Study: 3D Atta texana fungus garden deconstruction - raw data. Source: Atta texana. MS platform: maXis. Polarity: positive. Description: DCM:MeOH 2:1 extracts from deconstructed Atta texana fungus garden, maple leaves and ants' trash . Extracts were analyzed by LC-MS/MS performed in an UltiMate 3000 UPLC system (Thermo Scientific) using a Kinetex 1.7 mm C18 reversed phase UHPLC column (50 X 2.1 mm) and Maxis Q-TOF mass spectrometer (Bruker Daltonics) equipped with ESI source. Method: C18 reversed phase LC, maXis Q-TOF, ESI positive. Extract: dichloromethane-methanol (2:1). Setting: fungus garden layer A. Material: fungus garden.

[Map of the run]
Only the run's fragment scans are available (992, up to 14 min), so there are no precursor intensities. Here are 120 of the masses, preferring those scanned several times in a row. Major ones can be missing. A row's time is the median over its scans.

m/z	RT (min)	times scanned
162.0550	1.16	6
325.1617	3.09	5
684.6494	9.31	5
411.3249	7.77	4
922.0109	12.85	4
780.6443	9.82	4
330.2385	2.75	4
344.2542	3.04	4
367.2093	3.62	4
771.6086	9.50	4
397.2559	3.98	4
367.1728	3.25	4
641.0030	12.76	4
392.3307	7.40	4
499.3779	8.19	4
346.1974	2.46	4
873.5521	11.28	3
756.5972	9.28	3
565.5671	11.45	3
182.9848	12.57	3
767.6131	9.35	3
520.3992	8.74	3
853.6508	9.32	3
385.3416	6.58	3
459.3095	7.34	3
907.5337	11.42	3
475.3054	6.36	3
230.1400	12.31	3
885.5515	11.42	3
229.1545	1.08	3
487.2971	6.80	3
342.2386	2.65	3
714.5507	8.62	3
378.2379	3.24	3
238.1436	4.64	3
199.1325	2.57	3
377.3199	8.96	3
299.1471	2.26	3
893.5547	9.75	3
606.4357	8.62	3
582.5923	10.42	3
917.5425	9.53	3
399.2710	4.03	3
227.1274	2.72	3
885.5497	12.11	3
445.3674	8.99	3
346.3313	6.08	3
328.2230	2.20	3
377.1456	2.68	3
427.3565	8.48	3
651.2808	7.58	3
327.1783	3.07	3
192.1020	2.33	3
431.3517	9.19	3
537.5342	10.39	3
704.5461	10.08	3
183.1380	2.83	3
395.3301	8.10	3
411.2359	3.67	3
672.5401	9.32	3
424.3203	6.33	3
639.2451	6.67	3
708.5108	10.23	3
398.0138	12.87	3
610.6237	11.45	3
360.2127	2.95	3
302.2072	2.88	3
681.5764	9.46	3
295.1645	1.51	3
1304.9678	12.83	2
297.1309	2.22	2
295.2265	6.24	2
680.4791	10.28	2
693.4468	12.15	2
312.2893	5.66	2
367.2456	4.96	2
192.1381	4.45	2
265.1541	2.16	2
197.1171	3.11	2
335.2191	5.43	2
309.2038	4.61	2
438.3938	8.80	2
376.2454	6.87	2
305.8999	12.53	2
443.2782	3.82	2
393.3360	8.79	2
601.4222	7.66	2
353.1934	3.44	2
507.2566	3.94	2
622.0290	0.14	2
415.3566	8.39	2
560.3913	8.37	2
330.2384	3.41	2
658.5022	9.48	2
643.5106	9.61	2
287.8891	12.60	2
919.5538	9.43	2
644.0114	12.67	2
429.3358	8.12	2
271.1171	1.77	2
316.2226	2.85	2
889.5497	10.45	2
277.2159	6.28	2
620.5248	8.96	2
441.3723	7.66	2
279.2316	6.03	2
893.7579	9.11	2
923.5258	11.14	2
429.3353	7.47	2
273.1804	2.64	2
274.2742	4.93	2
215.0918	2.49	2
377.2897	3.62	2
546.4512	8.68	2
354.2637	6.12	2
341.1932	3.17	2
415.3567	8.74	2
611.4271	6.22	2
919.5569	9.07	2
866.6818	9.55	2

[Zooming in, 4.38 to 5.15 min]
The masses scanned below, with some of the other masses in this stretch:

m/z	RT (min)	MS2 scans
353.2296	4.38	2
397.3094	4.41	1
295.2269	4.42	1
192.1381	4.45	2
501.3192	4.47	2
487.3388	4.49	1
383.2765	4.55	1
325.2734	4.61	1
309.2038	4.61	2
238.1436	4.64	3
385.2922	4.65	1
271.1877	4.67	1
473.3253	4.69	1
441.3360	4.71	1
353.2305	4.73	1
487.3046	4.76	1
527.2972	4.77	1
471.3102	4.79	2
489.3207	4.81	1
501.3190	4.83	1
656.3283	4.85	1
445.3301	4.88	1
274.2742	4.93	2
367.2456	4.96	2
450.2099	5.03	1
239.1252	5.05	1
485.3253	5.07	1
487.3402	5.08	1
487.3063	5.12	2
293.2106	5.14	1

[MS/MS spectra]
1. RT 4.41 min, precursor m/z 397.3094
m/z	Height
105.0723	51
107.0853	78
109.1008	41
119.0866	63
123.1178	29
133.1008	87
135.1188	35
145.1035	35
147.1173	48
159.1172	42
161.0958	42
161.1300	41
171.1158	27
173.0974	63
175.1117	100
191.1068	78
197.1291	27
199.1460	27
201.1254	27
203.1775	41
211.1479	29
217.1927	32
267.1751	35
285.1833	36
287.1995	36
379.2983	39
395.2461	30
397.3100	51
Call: Composition C27H41O2+; not identified further. This scan alone may not settle the call. (p = 0.95).
Annotated peaks:
- 107.0853 C8H11+
- 109.1008 C8H13+
- 123.1178 C9H15+
- 133.1008 C10H13+
- 147.1173 C11H15+
- 159.1172 C12H15+
- 161.0958 C11H13O+
- 171.1158 C13H15+
- 175.1117 C12H15O+
- 191.1068 C12H15O2+
- 211.1479 C16H19+
- 267.1751 C19H23O+
- 287.1995 C19H27O2+
- 379.2983 C27H39O+
- 397.3100 C27H41O2+ precursor

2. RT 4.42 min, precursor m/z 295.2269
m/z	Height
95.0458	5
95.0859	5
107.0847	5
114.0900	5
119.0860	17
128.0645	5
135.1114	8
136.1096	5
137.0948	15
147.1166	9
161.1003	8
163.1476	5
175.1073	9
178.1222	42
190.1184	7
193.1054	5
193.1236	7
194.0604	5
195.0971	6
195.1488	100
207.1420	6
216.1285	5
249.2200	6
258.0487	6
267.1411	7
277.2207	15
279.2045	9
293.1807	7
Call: Ion formula probably C18H31O3+. Much of the strong signal is not assigned to this ion.

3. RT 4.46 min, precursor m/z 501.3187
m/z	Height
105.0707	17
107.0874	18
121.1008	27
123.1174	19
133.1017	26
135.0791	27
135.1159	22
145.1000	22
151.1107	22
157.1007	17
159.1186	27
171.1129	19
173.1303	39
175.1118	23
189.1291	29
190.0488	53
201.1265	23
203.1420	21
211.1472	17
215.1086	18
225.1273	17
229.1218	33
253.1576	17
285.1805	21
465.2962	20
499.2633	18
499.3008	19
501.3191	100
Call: Composition C30H45O6+; not identified further. This scan alone may not settle the call.

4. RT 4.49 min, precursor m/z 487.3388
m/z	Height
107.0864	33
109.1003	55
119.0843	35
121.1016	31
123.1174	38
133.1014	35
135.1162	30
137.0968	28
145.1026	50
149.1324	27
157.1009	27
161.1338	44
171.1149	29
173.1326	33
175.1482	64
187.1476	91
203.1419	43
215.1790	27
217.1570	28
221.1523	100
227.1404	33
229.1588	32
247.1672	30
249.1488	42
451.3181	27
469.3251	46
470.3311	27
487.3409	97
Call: Ion formula probably C30H47O5+. (p = 0.89).
Annotated peaks:
- 107.0864 C8H11+
- 109.1003 C8H13+
- 121.1016 C9H13+
- 123.1174 C9H15+
- 133.1014 C10H13+
- 135.1162 C10H15+
- 137.0968 C9H13O+
- 149.1324 C11H17+
- 157.1009 C12H13+
- 173.1326 C13H17+
- 175.1482 C13H19+
- 187.1476 C14H19+
- 215.1790 C16H23+
- 229.1588 C16H21O+
- 249.1488 C15H21O3+
- 487.3409 C30H47O5+ precursor

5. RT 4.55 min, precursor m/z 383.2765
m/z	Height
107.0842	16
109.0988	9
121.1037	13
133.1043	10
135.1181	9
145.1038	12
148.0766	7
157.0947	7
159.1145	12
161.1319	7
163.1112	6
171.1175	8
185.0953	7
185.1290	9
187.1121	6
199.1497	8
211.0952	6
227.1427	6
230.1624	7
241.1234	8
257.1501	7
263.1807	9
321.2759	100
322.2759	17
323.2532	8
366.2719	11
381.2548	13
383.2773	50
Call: Ion formula probably C20H40NaO5+. This ion alone may not settle the call. (p = 0.79).
Annotated peaks:
- 161.1319 C12H17+
- 163.1112 C11H15O+
- 171.1175 C13H15+
- 211.0952 C9H16NaO4+
- 321.2759 C19H38NaO2+
- 383.2773 C20H40NaO5+ precursor

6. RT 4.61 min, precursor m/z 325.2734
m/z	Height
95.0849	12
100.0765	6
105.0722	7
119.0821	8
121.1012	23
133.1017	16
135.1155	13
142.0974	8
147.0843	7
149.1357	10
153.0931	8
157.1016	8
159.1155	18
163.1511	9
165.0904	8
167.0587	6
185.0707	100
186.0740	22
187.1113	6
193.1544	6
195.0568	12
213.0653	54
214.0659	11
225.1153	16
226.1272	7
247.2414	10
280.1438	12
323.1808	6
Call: Ion formula probably C20H37O3+. Much of the strong signal is not assigned to this ion.

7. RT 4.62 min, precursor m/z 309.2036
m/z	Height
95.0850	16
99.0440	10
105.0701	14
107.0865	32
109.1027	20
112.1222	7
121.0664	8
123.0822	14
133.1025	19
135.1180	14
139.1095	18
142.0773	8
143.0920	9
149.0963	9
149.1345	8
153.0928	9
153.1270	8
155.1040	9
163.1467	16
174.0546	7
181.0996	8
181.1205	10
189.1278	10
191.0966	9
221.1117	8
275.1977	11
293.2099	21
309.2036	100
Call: Ion formula probably C16H30NaO4+. This scan alone may not settle the call.

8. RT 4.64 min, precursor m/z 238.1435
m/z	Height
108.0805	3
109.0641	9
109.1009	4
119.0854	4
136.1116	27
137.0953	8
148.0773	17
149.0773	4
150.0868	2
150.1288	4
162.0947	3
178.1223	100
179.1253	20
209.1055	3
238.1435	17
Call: Ion C13H20NO3+, likely [M+H]+ of C13H19NO3; structure open. (p = 0.84).
Annotated peaks:
- 109.0641 C7H9O+
- 109.1009 C8H13+
- 136.1116 C9H14N+
- 137.0953 C9H13O+
- 178.1223 C11H16NO+
- 238.1435 C13H20NO3+ precursor

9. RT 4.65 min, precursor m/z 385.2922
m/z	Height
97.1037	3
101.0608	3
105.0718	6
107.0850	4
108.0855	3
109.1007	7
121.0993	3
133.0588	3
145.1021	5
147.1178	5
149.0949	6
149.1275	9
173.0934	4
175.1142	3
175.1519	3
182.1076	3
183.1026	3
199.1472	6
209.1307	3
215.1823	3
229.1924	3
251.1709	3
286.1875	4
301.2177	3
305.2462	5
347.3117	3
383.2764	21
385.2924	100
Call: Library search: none. Formula: undetermined. Small ions: 109.1007 C8H13+, 107.0850 C8H11+.

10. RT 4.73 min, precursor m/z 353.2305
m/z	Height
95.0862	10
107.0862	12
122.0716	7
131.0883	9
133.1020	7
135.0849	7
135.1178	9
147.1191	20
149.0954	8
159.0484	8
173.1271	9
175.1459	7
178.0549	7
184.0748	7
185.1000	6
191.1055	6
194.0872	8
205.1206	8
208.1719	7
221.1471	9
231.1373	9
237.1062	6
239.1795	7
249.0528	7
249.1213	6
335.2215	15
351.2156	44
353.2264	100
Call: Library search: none. Formula: undetermined. Precursor loses H2O to 335.2215. Small ions: 133.1020 C10H13+, 107.0862 C8H11+, 95.0862 C7H11+.

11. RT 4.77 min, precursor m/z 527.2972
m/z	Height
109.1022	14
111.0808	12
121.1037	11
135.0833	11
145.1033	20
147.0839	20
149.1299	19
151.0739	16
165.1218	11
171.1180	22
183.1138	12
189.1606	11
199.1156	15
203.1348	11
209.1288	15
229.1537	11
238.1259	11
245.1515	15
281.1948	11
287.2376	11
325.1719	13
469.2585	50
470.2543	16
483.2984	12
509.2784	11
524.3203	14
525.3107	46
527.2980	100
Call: Ion formula probably C29H44NaO7+. This scan alone may not settle the call.

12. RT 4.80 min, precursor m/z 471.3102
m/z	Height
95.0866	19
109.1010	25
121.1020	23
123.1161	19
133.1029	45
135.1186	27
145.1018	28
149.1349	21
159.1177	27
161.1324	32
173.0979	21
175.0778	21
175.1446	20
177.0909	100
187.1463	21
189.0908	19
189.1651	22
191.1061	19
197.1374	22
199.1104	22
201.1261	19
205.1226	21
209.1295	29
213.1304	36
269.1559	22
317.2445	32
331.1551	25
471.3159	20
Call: Ion formula probably C29H43O5+. This scan alone may not settle the call.

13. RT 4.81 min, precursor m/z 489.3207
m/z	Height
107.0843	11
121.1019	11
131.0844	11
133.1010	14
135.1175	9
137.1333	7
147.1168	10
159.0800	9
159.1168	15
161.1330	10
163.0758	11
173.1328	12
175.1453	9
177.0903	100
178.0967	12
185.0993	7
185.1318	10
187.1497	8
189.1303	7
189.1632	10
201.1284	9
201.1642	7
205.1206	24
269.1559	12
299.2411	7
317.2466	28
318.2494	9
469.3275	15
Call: Ion formula probably C29H45O6+. This scan alone may not settle the call. (p = 0.75).
Annotated peaks:
- 121.1019 C9H13+
- 133.1010 C10H13+
- 135.1175 C10H15+
- 137.1333 C10H17+
- 147.1168 C11H15+
- 159.0800 C11H11O+
- 159.1168 C12H15+
- 161.1330 C12H17+
- 163.0758 C10H11O2+
- 173.1328 C13H17+
- 177.0903 C11H13O2+
- 185.1318 C14H17+
- 189.1632 C14H21+
- 201.1284 C14H17O+
- 201.1642 C15H21+
- 317.2466 C21H33O2+
Structure candidates for C29H44O6 [M+H]+, most likely first:
- CC(=O)OC1CC(=O)OC(C)(C)C2CCC3(C)C(CCC4C(C5(C)CCC(=O)O5)CCC43C)C12C (0.13)
- something else (0.87)

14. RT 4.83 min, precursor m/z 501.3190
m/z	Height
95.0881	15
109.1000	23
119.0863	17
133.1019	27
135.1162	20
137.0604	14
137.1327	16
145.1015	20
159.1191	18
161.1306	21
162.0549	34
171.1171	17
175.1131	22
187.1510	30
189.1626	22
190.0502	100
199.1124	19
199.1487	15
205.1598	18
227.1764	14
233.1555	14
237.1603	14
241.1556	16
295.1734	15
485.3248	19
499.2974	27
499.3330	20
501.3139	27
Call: Composition C30H45O6+; not identified further. This scan alone may not settle the call.

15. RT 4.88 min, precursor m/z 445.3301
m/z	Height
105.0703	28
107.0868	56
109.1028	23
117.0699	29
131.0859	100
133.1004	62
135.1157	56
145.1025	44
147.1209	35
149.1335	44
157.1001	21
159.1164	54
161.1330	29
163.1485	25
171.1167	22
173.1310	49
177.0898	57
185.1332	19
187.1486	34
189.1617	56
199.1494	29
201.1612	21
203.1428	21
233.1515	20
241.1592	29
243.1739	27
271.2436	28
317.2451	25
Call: Ion formula probably C28H45O4+.

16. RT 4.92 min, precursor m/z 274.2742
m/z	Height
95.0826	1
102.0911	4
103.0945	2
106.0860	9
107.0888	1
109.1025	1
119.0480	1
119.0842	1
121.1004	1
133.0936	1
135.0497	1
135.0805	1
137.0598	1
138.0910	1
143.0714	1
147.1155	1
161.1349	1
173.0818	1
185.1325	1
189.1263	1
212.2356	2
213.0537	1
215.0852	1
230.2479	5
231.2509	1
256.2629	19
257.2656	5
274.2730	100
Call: Composition C16H36NO2+; not identified further. (p = 1.00). Class: Fatty Acyls.
Annotated peaks:
- 230.2479 C14H32NO+
- 256.2629 C16H34NO+
- 274.2730 C16H36NO2+ precursor

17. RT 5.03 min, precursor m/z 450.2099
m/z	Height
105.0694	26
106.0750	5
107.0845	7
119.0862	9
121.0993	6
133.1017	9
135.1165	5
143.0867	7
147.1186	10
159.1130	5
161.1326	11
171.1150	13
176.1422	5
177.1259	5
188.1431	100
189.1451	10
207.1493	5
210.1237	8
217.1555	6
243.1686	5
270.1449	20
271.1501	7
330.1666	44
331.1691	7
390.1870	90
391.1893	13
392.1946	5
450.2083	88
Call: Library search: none. Formula: undetermined. Small ions: 161.1326 C12H17+, 135.1165 C10H15+, 133.1017 C10H13+, 119.0862 C9H11+, 105.0694 C8H9+.

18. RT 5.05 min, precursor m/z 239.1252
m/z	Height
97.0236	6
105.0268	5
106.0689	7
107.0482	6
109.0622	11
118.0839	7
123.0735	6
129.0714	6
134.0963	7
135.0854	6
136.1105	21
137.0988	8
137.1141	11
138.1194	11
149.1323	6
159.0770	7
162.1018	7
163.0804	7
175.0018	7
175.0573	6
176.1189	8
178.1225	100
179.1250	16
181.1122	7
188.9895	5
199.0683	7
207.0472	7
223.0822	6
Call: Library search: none. Formula: undetermined. Small ions: 162.1018 C9H12N3+, 134.0963 C9H12N+.

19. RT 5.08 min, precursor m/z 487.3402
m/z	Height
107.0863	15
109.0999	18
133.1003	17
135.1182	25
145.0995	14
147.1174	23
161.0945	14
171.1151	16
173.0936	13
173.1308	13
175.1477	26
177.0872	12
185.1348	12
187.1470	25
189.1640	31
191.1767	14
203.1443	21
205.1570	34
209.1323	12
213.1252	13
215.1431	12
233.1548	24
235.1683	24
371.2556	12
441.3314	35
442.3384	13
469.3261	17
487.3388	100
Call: Ion C30H47O5+, likely [M+H]+ of C30H46O5; structure open.

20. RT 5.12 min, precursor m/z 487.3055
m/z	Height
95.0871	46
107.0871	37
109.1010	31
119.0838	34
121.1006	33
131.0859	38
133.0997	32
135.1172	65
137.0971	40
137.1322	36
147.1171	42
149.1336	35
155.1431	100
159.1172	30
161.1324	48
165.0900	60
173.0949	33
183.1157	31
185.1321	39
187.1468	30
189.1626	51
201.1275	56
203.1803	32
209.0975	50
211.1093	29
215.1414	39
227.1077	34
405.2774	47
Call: Ion formula probably C29H43O6+. This scan alone may not settle the call. (p = 0.88).
Annotated peaks:
- 109.1010 C8H13+
- 121.1006 C9H13+
- 131.0859 C10H11+
- 135.1172 C10H15+
- 137.1322 C10H17+
- 147.1171 C11H15+
- 155.1431 C10H19O+
- 159.1172 C12H15+
- 161.1324 C12H17+
- 185.1321 C14H17+
- 201.1275 C14H17O+
- 203.1803 C15H23+
- 227.1077 C15H15O2+
- 405.2774 C28H37O2+

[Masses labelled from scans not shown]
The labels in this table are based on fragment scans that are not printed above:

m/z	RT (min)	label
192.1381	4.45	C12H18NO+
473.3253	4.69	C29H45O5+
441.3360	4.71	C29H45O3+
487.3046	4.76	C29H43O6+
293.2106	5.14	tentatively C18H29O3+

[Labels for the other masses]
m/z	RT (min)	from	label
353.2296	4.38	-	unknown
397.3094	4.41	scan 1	probably C27H41O2+
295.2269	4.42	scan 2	tentatively C18H31O3+ (the spectrum may be mixed)
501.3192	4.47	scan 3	probably C30H45O6+
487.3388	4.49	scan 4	tentatively C30H47O5+
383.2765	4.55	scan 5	tentatively C20H40NaO5+
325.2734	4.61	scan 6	tentatively C20H37O3+ (the spectrum may be mixed)
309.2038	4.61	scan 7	tentatively C16H30NaO4+
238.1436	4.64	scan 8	probably C13H19NO3 [M+H]+
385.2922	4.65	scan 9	unknown
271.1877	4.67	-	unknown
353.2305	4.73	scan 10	unknown
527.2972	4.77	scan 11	tentatively C29H44NaO7+
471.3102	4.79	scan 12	tentatively C29H43O5+
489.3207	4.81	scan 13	tentatively C29H45O6+
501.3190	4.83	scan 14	probably C30H45O6+
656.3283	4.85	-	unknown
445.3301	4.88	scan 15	tentatively C28H45O4+
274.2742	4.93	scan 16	C16H36NO2+
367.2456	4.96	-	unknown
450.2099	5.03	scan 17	unknown
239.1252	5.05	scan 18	unknown
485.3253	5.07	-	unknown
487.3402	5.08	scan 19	probably C30H46O5 [M+H]+
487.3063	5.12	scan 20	tentatively C29H43O6+